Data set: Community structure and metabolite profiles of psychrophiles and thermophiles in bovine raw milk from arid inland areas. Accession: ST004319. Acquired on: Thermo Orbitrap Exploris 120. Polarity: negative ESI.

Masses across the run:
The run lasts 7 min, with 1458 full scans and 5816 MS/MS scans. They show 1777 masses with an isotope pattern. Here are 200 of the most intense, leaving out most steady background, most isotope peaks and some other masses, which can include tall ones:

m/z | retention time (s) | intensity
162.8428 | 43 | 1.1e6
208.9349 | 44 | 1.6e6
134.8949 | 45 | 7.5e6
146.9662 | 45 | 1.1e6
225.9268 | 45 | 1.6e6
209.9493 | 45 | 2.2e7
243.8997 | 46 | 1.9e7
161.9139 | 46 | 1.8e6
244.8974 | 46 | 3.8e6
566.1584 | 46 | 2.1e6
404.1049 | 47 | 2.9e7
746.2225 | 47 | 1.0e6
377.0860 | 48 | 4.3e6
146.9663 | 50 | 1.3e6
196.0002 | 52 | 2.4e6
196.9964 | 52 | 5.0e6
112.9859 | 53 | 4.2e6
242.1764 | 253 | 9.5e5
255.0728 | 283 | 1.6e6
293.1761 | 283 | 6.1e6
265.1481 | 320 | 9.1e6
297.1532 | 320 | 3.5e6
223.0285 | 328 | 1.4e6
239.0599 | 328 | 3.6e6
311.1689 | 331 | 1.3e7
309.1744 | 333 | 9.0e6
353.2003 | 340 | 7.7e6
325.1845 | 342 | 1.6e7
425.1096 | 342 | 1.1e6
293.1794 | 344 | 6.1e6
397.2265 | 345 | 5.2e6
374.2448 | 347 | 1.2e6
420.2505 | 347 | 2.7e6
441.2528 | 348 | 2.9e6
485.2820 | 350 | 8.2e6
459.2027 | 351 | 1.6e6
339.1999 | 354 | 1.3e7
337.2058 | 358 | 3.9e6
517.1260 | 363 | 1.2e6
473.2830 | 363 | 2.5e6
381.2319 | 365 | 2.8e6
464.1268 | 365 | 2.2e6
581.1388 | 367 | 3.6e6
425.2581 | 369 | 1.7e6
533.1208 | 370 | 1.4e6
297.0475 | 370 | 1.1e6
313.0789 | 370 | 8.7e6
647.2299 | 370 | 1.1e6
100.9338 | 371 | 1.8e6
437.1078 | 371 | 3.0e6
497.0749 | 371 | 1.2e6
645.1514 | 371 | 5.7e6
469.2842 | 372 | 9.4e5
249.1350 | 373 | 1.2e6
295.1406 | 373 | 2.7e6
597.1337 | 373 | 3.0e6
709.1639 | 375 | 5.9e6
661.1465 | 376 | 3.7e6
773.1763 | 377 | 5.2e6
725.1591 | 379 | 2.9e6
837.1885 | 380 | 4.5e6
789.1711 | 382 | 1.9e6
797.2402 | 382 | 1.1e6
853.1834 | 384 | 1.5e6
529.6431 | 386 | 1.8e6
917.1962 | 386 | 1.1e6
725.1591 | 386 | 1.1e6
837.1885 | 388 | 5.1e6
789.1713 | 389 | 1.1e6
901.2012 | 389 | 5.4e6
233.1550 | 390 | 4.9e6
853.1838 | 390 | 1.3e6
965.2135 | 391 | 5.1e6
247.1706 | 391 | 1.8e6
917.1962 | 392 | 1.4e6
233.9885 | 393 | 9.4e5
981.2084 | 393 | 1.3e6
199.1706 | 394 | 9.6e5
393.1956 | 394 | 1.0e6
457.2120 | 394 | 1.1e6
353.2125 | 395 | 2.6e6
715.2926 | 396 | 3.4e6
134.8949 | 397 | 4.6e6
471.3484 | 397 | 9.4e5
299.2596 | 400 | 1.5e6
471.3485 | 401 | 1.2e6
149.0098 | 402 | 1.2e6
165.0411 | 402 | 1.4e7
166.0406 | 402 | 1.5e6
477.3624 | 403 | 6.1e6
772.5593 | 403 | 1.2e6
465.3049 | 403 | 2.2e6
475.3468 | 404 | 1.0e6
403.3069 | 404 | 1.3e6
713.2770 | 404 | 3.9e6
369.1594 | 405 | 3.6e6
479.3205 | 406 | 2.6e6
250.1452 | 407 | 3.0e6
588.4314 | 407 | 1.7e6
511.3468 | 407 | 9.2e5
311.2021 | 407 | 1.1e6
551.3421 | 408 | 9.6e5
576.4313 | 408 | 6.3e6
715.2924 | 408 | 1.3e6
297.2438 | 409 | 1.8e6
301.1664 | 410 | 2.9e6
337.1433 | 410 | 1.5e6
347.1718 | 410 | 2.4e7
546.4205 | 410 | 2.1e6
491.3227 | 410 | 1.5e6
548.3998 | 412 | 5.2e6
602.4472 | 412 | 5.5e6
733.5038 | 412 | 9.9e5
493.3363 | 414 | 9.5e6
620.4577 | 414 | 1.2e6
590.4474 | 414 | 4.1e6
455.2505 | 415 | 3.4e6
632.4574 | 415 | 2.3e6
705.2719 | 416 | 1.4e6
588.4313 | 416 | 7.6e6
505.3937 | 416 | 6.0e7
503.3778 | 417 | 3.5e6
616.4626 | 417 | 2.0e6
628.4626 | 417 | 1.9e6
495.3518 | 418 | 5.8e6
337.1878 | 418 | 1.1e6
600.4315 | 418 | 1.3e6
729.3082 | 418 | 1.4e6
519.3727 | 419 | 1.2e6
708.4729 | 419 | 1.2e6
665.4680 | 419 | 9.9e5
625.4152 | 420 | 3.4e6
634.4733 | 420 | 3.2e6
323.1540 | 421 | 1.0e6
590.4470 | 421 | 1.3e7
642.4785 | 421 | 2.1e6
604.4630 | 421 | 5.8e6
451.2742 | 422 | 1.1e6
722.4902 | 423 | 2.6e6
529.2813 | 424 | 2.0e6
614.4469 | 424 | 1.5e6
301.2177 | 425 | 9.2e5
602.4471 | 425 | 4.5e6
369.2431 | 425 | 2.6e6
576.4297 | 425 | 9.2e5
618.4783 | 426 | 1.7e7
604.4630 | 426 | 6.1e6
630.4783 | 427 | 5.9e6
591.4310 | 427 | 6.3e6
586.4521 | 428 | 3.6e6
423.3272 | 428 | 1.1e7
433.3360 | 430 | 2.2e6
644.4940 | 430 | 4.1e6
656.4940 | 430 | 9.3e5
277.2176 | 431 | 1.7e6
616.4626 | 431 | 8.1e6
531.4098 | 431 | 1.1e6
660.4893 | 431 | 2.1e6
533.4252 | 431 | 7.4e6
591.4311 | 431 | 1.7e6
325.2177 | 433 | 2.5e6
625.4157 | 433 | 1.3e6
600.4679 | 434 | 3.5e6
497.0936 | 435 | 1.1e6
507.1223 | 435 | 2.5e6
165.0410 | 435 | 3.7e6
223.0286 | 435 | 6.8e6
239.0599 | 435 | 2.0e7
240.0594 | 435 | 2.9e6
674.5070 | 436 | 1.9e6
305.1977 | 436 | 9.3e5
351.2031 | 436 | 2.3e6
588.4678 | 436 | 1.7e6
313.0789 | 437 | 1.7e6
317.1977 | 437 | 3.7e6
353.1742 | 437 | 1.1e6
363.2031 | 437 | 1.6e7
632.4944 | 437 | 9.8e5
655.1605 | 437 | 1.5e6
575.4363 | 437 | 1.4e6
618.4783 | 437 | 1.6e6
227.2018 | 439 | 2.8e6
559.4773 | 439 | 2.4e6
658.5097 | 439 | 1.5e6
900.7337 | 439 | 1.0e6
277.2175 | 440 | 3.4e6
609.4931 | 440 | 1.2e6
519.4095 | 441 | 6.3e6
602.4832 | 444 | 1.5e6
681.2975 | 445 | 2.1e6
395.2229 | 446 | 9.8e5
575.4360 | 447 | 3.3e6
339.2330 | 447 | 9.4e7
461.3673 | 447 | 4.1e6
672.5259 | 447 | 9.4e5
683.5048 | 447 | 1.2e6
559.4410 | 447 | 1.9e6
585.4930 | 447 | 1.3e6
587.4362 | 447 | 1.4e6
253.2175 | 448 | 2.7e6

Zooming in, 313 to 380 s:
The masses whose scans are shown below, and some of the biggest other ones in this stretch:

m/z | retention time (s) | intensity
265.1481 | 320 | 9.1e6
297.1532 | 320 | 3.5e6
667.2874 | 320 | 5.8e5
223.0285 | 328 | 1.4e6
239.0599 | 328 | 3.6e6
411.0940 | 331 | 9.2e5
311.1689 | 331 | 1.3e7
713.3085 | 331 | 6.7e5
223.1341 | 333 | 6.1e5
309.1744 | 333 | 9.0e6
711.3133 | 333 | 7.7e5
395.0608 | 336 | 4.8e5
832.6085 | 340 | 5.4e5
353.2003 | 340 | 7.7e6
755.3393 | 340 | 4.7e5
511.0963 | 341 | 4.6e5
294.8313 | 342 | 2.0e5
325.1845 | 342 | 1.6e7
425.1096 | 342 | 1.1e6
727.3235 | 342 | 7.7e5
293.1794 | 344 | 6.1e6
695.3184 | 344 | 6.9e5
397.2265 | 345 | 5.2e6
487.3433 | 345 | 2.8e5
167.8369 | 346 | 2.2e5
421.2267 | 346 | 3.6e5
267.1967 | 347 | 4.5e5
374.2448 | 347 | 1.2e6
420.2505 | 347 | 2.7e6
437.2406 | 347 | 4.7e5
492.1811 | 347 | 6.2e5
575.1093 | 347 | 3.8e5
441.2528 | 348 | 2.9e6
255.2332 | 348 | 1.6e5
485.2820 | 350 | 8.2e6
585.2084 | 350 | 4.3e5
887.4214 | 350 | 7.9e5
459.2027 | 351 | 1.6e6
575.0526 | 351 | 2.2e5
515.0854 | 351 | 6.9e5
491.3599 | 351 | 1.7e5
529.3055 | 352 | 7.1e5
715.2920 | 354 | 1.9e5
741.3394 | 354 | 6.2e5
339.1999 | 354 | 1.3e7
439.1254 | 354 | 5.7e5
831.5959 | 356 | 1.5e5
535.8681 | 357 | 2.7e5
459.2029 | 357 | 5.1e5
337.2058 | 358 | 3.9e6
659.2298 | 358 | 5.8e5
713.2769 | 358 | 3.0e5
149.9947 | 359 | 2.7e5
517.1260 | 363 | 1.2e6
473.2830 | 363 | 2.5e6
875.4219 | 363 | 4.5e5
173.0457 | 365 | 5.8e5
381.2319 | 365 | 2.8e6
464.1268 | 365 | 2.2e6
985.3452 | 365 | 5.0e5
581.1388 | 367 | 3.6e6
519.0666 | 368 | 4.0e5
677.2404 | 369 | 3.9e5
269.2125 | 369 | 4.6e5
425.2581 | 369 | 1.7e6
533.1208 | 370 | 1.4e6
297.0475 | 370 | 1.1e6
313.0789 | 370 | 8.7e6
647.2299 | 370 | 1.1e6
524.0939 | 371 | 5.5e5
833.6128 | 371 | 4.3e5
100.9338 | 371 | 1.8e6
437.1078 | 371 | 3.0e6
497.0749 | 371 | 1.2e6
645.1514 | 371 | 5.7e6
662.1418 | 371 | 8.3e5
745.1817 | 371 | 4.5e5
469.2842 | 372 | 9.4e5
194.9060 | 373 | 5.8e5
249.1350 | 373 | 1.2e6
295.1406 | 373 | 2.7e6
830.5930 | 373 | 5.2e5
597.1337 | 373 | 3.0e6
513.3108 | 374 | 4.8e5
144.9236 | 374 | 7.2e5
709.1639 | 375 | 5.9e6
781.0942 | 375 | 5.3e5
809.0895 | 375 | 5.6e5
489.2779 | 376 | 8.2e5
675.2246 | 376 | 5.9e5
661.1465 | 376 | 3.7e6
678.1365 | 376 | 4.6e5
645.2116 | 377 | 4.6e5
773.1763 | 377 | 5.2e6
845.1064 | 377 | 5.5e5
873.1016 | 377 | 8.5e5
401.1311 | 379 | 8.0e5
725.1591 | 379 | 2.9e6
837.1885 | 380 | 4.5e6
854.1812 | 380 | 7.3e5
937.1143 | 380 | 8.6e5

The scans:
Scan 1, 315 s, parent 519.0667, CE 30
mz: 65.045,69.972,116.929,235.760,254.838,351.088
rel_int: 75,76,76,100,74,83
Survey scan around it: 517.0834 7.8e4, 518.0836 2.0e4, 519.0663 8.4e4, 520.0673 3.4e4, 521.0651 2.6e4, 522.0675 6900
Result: Reads as inorganic or metal-containing ion. Confidence 0.65.

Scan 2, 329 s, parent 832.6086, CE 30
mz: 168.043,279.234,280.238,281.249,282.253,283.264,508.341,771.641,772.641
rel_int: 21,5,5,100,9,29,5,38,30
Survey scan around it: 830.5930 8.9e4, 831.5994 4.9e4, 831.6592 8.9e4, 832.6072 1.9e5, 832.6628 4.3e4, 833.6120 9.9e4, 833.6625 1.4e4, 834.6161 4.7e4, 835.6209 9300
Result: Lipid PC 36:1 (C44H86NO8P, [M+HCOO]-); chains and positions are not fixed. Confidence 0.98.
Assigned peaks: m/z 168.043 C4H11NO4P-; m/z 279.234 C18H31O2-; m/z 281.249 C18H33O2-; m/z 283.264 C18H35O2-; m/z 508.341 C25H51NO7P-

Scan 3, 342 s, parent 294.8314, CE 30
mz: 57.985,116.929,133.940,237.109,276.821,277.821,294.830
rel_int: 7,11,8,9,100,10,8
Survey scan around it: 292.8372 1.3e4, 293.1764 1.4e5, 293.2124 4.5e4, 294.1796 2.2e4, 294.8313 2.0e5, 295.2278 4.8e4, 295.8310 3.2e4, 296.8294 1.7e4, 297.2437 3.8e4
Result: Reads as inorganic or metal-containing ion. Confidence 0.80.

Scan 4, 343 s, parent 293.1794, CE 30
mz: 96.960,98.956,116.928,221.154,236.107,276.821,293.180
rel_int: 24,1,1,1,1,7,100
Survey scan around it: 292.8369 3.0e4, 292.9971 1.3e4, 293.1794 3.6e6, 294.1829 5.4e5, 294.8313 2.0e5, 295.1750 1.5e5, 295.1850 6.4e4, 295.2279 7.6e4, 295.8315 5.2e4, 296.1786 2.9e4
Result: Tentatively Myristyl sulfate, CCCCCCCCCCCCCCOS(=O)(=O)O or a related isomer (C14H30O4S, [M-H]-). This scan alone may not settle the call. Confidence 0.63.
Assigned peaks: m/z 96.960 HO4S-; m/z 221.154 C14H21O2-; m/z 293.180 C14H29O4S- precursor

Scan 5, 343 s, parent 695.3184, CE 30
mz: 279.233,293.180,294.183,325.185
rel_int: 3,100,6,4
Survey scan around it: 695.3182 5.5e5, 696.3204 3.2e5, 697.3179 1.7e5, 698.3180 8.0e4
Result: Ranked ion formulas (unconfirmed): C28H55O17S-, score 0.25. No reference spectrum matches.

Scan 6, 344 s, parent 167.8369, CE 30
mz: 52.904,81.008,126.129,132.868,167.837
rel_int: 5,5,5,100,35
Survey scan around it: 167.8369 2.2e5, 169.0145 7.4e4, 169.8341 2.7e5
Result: Reads as inorganic or metal-containing ion. Confidence 0.65.

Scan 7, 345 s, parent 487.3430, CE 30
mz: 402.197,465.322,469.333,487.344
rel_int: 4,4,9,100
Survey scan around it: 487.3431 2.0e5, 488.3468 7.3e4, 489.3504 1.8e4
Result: Ion C30H47O5-, likely [M-H]- of C30H48O5; structure open. Confidence 0.84.
Assigned peaks: m/z 469.333 C30H45O4-; m/z 487.344 C30H47O5- precursor
Chance of each structure for C30H48O5 [M-H]-: euscaphic acid, CC1CCC2(C(=O)O)CCC3(C)C(=CCC4C5(C)CC(O)C(O)C(C)(C)C5CCC43C)C2C1(C)O, p=37%; something else, p=63%

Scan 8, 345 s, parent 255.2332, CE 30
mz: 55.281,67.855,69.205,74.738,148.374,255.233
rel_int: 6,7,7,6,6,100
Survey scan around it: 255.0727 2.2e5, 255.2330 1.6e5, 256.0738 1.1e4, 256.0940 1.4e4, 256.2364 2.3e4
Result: The ion is C16H31O2-. This scan alone may not settle the call. The spectrum may be mixed.

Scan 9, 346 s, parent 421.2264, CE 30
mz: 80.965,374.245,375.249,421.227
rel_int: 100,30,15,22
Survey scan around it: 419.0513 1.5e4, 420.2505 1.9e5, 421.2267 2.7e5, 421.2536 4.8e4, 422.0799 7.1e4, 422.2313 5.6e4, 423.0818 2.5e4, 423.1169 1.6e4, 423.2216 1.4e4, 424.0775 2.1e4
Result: Ion C20H37O7S-, likely [M-H]- of C20H38O7S; structure open. Confidence 0.99. Class: Fatty Acyls.
Assigned peaks: m/z 80.965 HO3S-; m/z 421.227 C20H37O7S- precursor

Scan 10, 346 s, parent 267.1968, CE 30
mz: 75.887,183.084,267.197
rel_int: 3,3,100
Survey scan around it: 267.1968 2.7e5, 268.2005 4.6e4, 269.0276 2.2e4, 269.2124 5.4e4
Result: The ion is C16H27O3-. This scan alone may not settle the call.

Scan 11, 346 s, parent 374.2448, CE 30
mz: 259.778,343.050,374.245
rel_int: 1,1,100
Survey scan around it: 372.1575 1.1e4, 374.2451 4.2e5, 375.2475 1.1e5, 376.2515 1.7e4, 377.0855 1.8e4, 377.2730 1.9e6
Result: Best ion formula, uncertain: C21H32N3O3-. Another ion of the same compound would help confirm this.

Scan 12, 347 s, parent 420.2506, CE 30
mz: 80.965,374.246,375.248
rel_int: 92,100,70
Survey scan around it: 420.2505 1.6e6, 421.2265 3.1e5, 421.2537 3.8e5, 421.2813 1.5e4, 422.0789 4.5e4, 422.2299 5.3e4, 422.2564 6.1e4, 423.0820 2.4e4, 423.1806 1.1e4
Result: Elutes with scan 11, and together they fit one molecule, C21H33N3O3, as [M-H]- there and [M+HCOO]- here. That would make the ion C22H34N3O5-.

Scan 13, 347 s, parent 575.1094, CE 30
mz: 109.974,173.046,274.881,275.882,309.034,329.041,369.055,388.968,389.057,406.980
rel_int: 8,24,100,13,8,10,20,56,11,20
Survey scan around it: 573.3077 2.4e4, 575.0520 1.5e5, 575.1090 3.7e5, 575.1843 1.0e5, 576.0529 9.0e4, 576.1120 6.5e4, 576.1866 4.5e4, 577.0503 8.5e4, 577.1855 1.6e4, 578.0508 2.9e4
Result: Reads as inorganic or metal-containing ion. Confidence 0.80.

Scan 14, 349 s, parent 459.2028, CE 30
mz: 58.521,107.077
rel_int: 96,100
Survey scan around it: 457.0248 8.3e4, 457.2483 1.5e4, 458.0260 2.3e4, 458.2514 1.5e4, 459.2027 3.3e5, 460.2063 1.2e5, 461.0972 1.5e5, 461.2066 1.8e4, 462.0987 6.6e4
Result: Best ion formula, uncertain: C25H31O8-. This scan alone may not settle the call. Much of the strong signal is not assigned to this ion.

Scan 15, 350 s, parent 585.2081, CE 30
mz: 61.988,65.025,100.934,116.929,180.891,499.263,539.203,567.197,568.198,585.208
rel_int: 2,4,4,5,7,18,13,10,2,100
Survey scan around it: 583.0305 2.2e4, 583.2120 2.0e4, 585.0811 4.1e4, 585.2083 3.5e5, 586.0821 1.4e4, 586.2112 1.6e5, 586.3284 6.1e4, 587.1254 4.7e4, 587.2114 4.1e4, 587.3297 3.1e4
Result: Precursor loses H2O to 567.197, CH2O2 to 539.203. Formula: undetermined. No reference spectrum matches.

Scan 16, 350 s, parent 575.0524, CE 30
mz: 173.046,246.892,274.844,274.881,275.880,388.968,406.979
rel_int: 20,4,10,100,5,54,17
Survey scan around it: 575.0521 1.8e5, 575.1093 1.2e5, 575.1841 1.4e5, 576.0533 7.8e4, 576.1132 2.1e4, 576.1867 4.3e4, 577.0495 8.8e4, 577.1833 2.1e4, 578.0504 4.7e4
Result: Reads as inorganic or metal-containing ion. Confidence 0.80. The spectrum may be mixed.

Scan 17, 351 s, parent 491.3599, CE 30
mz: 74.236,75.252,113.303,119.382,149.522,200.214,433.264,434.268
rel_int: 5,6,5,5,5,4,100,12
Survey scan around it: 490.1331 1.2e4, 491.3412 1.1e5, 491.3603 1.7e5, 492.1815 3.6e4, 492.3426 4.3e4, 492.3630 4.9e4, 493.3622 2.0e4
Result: Best ion formula, uncertain: C26H51O8-. Much of the strong signal is not assigned to this ion.

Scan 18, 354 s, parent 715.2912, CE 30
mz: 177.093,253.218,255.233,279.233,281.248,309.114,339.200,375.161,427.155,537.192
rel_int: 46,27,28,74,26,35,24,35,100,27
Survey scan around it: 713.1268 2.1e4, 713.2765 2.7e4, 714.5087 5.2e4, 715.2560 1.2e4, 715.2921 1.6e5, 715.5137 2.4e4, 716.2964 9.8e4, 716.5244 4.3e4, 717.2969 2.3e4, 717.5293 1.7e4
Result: Tentatively Mulberrofuran T, CC(C)=CCc1c(O)ccc(C(=O)C2C(c3c(O)cc(-c4cc5ccc(O)c(CC=C(C)C)c5o4)cc3O)C=C(C)CC2c2ccc(O)cc2O)c1O or a related isomer (C44H44O9, [M-H]-). Confidence 0.52.
Assigned peaks: m/z 177.093 C11H13O2-; m/z 253.218 C16H29O2-; m/z 309.114 C19H17O4-; m/z 375.161 C24H23O4-; m/z 427.155 C27H23O5-; m/z 537.192 C33H29O7-
Chance of each structure for C44H44O9 [M-H]-: Mulberrofuran T, CC(C)=CCc1c(O)ccc(C(=O)C2C(c3c(O)cc(-c4cc5ccc(O)c(CC=C(C)C)c5o4)cc3O)C=C(C)CC2c2ccc(O)cc2O)c1O, p=13%; something else, p=87%

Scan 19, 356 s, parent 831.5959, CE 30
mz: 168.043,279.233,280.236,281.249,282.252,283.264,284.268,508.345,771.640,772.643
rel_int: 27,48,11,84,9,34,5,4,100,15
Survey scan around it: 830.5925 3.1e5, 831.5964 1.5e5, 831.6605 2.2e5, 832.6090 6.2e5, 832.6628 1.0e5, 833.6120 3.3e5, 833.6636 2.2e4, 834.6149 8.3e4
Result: The ion is C45H85NO10P-. The selected precursor is its M+1 isotope peak. Confidence 0.97. The spectrum may be mixed.

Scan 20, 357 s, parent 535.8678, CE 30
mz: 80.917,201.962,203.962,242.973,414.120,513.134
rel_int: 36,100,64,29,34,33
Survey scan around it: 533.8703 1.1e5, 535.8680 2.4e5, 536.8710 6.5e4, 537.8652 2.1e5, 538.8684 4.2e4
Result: Reads as inorganic or metal-containing ion. Confidence 0.65.

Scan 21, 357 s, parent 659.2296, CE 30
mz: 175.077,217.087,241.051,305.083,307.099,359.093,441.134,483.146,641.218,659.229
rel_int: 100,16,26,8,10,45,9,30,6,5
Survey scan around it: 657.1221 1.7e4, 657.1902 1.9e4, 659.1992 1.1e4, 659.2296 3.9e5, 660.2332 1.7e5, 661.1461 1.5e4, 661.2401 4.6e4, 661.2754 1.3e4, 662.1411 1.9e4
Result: The ion is C40H35O9-. Confidence 0.99.
Assigned peaks: m/z 175.077 C11H11O2-; m/z 217.087 C13H13O3-; m/z 241.051 C14H9O4-; m/z 305.083 C19H13O4-; m/z 307.099 C19H15O4-; m/z 359.093 C22H15O5-; m/z 441.134 C27H21O6-; m/z 483.146 C29H23O7-; m/z 641.218 C40H33O8-; m/z 659.229 C40H35O9- precursor

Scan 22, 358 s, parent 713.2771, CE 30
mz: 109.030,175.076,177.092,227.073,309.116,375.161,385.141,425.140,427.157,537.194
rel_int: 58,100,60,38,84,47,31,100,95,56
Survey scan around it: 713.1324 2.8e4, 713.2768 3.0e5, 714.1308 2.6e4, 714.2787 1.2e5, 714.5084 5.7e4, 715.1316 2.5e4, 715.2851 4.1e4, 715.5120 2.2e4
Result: Ion C44H41O9-, likely [M-H]- of C44H42O9; structure open. Confidence 0.94. Class: 2-arylbenzofuran flavonoids.
Assigned peaks: m/z 109.030 C6H5O2-; m/z 175.076 C11H11O2-; m/z 177.092 C11H13O2-; m/z 227.073 C14H11O3-; m/z 375.161 C24H23O4-; m/z 425.140 C27H21O5-; m/z 427.157 C27H23O5-; m/z 537.194 C33H29O7-
Chance of each structure for C44H42O9 [M-H]-: CC(C)=CCc1c(O)ccc2cc(-c3cc(O)c(C4C=C(C)CC(c5ccc(O)cc5O)C4C(=O)c4ccc5c(c4O)C=CC(C)(C)O5)c(O)c3)oc12 (in silico), p=13%; something else, p=87%

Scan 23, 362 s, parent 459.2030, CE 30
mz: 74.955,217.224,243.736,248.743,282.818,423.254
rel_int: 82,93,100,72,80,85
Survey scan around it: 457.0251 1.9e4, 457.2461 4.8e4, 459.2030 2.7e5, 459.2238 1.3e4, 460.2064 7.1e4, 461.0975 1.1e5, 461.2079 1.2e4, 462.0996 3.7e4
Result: Best ion formula, uncertain: C25H31O8-. This scan alone may not settle the call. Much of the strong signal is not assigned to this ion.

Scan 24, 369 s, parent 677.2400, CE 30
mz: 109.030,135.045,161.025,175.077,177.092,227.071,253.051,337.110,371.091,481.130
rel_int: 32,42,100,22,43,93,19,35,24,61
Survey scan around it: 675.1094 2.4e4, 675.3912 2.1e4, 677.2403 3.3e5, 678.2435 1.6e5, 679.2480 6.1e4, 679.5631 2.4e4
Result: Tentatively CC(C)=CCc1c(O)ccc(C(=O)C2C(c3c(O)ccc(C(=O)C=Cc4ccc(O)cc4O)c3O)C=C(C)CC2c2ccc(O)cc2O)c1O or a related isomer (C40H38O10, [M-H]-). Confidence 0.50.
Assigned peaks: m/z 109.030 C6H5O2-; m/z 135.045 C8H7O2-; m/z 161.025 C9H5O3-; m/z 175.077 C11H11O2-; m/z 177.092 C11H13O2-; m/z 227.071 C14H11O3-; m/z 253.051 C15H9O4-; m/z 337.110 C20H17O5-; m/z 481.130 C29H21O7-
Chance of each structure for C40H38O10 [M-H]-: CC(C)=CCc1c(O)ccc(C(=O)C2C(c3c(O)ccc(C(=O)C=Cc4ccc(O)cc4O)c3O)C=C(C)CC2c2ccc(O)cc2O)c1O, p=6%; CC(C)=CCc1c(O)ccc(C(=O)C2C(c3c(O)ccc(C4CC(=O)c5ccc(O)cc5O4)c3O)C=C(C)CC2c2ccc(O)cc2O)c1O, p=6%; something else, p=88%

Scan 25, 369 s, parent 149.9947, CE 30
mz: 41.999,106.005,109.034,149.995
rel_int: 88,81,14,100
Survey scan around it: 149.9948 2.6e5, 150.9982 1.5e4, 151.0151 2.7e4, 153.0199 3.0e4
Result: Best ion formula, uncertain: C5N3O3-.

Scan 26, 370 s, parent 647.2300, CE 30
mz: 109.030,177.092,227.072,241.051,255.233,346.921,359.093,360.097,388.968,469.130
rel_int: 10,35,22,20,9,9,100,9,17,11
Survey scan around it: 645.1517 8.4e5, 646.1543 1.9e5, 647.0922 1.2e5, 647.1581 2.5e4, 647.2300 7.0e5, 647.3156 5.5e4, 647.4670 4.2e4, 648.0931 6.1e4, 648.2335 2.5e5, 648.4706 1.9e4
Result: Best ion formula, uncertain: C39H35O9-. Confidence 0.83. Class: 2-arylbenzofuran flavonoids.
Assigned peaks: m/z 109.030 C6H5O2-; m/z 177.092 C11H13O2-; m/z 227.072 C14H11O3-; m/z 241.051 C14H9O4-; m/z 359.093 C22H15O5-; m/z 469.130 C28H21O7-
Chance of each structure for C39H36O9 [M-H]-: sorocenol H, CC(C)=CCc1c(O)ccc(C(=O)C2C(c3c(O)cc(-c4cc5ccc(O)cc5o4)cc3O)C=C(C)CC2c2ccc(O)cc2O)c1O, p=19%; CC(C)=CCc1c(O)ccc(C(=O)C2CC(c3c(O)cc(-c4cc5ccc(O)cc5o4)cc3O)C=C(C)C2c2ccc(O)cc2O)c1O, p=10%; CC(C)=CCc1c(O)ccc(C(=O)C2C(c3ccc(O)cc3O)CC3(C)CC2c2c(O)cc(-c4cc5ccc(O)cc5o4)cc2O3)c1O, p=8%; CC(C)=CCc1c(O)ccc(C2CC(C)=CC(c3cc4cc(-c5cc(O)cc(O)c5)oc4cc3O)C2C(=O)c2ccc(O)cc2O)c1O, p=3%; something else, p=60%

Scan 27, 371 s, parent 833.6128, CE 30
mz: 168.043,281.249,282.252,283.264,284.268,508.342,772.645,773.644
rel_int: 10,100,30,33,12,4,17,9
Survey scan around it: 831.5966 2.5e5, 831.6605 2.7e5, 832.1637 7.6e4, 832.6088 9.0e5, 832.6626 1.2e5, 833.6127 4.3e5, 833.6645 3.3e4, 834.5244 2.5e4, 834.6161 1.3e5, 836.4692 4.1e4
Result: Lipid PC 36:1 (C44H86NO8P, [M+HCOO]-); chains and positions are not fixed. The selected precursor is its M+1 isotope peak. Confidence 0.91.

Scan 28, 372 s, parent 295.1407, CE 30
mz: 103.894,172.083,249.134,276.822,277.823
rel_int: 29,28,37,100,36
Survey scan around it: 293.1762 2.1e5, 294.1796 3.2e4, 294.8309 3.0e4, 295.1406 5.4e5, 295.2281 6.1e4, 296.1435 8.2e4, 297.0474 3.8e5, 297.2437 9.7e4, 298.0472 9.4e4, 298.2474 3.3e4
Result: Best ion formula, uncertain: C12H23O8-. This scan alone may not settle the call. Much of the strong signal is not assigned to this ion.

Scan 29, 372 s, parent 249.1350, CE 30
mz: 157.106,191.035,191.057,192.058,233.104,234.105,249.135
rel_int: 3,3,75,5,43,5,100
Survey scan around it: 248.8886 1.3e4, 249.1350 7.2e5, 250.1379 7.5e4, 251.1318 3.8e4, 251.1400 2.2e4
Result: Best ion formula, uncertain: C11H21O6-. Another ion of the same compound would help confirm this. Confidence 0.69.
Assigned peaks: m/z 191.057 C7H11O6-; m/z 233.104 C10H17O6-; m/z 249.135 C11H21O6- precursor

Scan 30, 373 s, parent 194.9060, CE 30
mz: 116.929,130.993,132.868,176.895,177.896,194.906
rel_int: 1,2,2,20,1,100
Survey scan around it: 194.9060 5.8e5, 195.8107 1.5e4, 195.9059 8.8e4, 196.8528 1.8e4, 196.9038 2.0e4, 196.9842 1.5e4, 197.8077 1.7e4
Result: Reads as inorganic or metal-containing ion. Confidence 0.80.

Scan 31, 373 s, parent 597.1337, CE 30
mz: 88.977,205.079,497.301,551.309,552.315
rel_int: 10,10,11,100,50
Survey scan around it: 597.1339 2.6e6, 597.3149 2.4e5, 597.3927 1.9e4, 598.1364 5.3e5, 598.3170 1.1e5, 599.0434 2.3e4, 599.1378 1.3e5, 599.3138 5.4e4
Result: Best ion formula, uncertain: C34H26ClO8-. Another ion of the same compound would help confirm this. Much of the strong signal is not assigned to this ion.

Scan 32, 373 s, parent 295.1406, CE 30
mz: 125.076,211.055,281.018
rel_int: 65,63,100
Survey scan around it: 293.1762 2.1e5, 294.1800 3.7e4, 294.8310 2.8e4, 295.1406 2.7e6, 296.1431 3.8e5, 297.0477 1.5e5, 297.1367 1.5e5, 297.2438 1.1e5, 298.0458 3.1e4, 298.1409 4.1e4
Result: Best ion formula, uncertain: C12H23O8-. This scan alone may not settle the call. Much of the strong signal is not assigned to this ion.

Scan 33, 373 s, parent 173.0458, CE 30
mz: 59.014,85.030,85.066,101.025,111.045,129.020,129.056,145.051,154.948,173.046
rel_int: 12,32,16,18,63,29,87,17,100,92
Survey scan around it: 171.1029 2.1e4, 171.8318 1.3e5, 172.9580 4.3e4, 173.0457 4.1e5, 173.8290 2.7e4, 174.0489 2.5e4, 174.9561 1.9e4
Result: Ion C7H9O5-, likely [M-H]- of C7H10O5; structure open. Confidence 0.98.
Assigned peaks: m/z 59.014 C2H3O2-; m/z 85.030 C4H5O2-; m/z 85.066 C5H9O-; m/z 101.025 C4H5O3-; m/z 111.045 C6H7O2-; m/z 129.020 C5H5O4-; m/z 129.056 C6H9O3-; m/z 145.051 C6H9O4-; m/z 173.046 C7H9O5- precursor
Chance of each structure for C7H10O5 [M-H]-: 2-Oxoheptanedioic acid, O=C(O)CCCCC(=O)C(=O)O, p=30%; C=C(C(=O)O)C(O)CCC(=O)O (in silico), p=5%; 2-(2-oxoethyl)pentanedioic acid, O=CCC(CCC(=O)O)C(=O)O, p=4%; O=C(O)CCC1OC(=O)CC1O (in silico), p=3%; something else, p=58%

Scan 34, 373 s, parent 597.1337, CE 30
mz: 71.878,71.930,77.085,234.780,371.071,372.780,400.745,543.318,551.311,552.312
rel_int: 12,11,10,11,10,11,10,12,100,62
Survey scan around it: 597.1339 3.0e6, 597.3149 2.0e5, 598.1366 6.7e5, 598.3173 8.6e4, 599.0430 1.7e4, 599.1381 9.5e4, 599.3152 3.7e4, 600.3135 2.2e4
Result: Best ion formula, uncertain: C34H26ClO8-. Another ion of the same compound would help confirm this. Much of the strong signal is not assigned to this ion.

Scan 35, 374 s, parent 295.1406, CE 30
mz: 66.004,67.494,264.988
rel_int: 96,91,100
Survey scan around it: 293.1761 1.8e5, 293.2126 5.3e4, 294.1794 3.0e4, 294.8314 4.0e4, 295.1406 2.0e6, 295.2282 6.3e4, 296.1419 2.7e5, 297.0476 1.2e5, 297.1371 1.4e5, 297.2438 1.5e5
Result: Best ion formula, uncertain: C12H23O8-. This scan alone may not settle the call. Much of the strong signal is not assigned to this ion.

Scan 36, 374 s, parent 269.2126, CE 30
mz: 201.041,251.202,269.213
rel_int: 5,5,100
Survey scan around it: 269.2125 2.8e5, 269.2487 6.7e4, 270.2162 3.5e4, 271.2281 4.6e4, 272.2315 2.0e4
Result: The ion is C16H29O3-. Confidence 0.92.
Assigned peaks: m/z 251.202 C16H27O2-; m/z 269.213 C16H29O3- precursor

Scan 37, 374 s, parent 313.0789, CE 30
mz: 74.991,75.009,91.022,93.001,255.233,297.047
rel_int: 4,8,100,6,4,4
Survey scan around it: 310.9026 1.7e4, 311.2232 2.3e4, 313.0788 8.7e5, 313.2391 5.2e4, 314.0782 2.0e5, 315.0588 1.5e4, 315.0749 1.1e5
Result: Ranked ion formulas (unconfirmed): C11H21O6S2-, score 0.81; C14H18ClN2O2S-, score 0.18. The first would be C11H22O6S2 as [M-H]-. If C11H21O6S2-: assigned ions: 297.047 C10H17O6S2-, 93.001 C2H5O2S-, 91.022 C3H7OS-, 75.009 C2H3O3-. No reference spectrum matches.

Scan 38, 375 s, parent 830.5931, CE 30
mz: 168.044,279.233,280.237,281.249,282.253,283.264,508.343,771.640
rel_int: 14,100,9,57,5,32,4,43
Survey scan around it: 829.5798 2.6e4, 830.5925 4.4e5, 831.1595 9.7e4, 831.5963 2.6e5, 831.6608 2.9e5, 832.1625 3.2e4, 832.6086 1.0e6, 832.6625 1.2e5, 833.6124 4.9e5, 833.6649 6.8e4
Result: Ion C45H85NO10P-, likely [M+HCOO]- of C44H84NO8P; structure open. Confidence 0.98.
Assigned peaks: m/z 168.044 C4H11NO4P-; m/z 279.233 C18H31O2-; m/z 281.249 C18H33O2-; m/z 283.264 C18H35O2-; m/z 508.343 C25H51NO7P-

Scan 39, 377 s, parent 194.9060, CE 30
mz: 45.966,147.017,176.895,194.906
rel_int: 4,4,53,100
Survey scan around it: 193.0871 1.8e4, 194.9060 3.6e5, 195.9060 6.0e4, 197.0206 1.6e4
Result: Reads as inorganic or metal-containing ion. This scan alone may not settle the call. Confidence 0.78.

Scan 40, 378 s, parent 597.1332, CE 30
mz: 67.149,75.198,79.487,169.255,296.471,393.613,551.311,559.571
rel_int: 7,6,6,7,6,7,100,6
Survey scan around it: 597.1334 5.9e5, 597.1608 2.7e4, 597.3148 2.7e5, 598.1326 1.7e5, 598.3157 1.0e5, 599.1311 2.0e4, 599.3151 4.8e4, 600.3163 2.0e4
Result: The ion is C34H26ClO8-. Another ion of the same compound would help confirm this. Much of the strong signal is not assigned to this ion.

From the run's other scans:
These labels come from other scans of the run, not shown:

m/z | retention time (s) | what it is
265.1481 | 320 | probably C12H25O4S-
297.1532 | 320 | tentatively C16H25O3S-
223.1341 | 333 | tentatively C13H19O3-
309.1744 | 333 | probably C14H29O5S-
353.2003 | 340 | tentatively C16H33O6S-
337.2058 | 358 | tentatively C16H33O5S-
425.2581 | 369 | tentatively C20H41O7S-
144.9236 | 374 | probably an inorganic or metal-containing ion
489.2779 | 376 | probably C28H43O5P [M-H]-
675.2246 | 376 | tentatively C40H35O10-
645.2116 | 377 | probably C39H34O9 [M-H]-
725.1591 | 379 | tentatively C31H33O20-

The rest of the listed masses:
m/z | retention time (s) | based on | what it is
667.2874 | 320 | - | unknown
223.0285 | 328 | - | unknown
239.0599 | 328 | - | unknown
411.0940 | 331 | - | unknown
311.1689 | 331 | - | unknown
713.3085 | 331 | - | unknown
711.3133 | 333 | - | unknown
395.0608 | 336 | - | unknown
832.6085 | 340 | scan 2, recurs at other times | PC 36:1, C44H86NO8P [M+HCOO]- (perhaps background, or a peak's tail)
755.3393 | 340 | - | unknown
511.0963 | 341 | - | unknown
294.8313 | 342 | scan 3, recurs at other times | probably an inorganic or metal-containing ion (perhaps background, or a peak's tail)
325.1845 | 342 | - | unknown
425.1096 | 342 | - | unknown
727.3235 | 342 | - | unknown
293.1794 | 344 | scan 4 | tentatively Myristyl sulfate or an isomer, C14H30O4S [M-H]-, usually a lab contaminant
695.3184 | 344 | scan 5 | unknown
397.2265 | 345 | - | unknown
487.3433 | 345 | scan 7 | probably C30H48O5 [M-H]-
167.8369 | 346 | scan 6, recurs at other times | probably an inorganic or metal-containing ion (perhaps background, or a peak's tail)
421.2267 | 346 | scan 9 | probably C20H38O7S [M-H]-
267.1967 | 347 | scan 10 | probably C16H27O3-
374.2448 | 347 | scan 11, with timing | probably [M-H]- of the molecule that gives 420.2505 (C21H33N3O3)
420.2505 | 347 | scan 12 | probably C22H34N3O5- (the spectrum may be mixed), which with 374.2448 and 437.2406 fits [M+HCOO]- of C21H33N3O3
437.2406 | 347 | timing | probably [M+NO3]- of the molecule that gives 420.2505 (C21H33N3O3)
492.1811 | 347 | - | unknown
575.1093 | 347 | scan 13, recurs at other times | probably an inorganic or metal-containing ion (perhaps background, or a peak's tail)
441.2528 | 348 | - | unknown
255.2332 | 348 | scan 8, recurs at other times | probably C16H31O2- (the spectrum may be mixed) (perhaps background, or a peak's tail)
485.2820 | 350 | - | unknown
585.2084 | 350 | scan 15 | unknown
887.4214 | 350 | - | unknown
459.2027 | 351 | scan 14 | tentatively C25H31O8- (the spectrum may be mixed)
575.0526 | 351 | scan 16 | probably an inorganic or metal-containing ion
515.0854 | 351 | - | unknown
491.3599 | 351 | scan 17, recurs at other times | tentatively C26H51O8- (the spectrum may be mixed) (perhaps background, or a peak's tail)
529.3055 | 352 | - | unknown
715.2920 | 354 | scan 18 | tentatively Mulberrofuran T or an isomer, C44H44O9 [M-H]-
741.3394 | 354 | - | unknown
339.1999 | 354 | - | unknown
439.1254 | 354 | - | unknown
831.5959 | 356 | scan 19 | perhaps an isotope peak of C45H85NO10P-
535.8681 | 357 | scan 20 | probably an inorganic or metal-containing ion
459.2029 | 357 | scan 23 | tentatively C25H31O8- (the spectrum may be mixed)
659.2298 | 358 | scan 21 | C40H35O9-
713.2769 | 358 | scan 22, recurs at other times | probably C44H42O9 [M-H]- (perhaps background, or a peak's tail)
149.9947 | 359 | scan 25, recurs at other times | tentatively C5N3O3- (perhaps background, or a peak's tail)
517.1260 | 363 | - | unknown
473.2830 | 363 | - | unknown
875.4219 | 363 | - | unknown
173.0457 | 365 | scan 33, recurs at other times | probably C7H10O5 [M-H]- (perhaps background, or a peak's tail)
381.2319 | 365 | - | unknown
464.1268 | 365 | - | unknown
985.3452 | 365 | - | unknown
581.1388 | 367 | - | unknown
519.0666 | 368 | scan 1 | probably an inorganic or metal-containing ion
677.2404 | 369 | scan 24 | tentatively CC(C)=CCc1c(O)ccc(C(=O)C2C(c3c(O)ccc(C(=O)C=Cc4ccc(O)cc4O)c3O)C=C(C)CC2c2ccc(O)cc2O)c1O or an isomer, C40H38O10 [M-H]-
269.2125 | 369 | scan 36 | C16H29O3-
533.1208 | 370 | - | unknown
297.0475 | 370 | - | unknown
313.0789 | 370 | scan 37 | unknown
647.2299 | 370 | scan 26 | tentatively C39H35O9-
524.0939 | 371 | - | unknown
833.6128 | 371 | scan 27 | perhaps an isotope peak of C45H87NO10P-
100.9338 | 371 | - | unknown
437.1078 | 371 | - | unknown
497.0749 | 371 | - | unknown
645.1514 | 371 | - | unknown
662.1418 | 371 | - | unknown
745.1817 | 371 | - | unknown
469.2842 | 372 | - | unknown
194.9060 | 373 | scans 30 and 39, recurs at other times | probably an inorganic or metal-containing ion (perhaps background, or a peak's tail)
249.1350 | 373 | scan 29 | tentatively C11H21O6-
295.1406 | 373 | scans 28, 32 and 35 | tentatively C12H23O8- (the spectrum may be mixed)
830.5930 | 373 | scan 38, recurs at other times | probably C44H84NO8P [M+HCOO]- (perhaps background, or a peak's tail)
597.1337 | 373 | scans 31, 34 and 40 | tentatively C34H26ClO8- (the spectrum may be mixed)
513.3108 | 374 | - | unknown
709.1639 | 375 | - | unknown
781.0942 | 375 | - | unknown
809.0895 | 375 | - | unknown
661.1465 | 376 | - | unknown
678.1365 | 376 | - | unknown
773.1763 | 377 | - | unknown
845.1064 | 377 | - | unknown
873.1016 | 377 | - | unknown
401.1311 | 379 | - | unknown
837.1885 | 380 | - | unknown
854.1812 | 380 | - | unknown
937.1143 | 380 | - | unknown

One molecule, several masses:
- At 347 s, 3 masses probably come from one molecule, C21H33N3O3: 420.2505 [M+HCOO]-, 374.2448 [M-H]- and 437.2406 [M+NO3]-.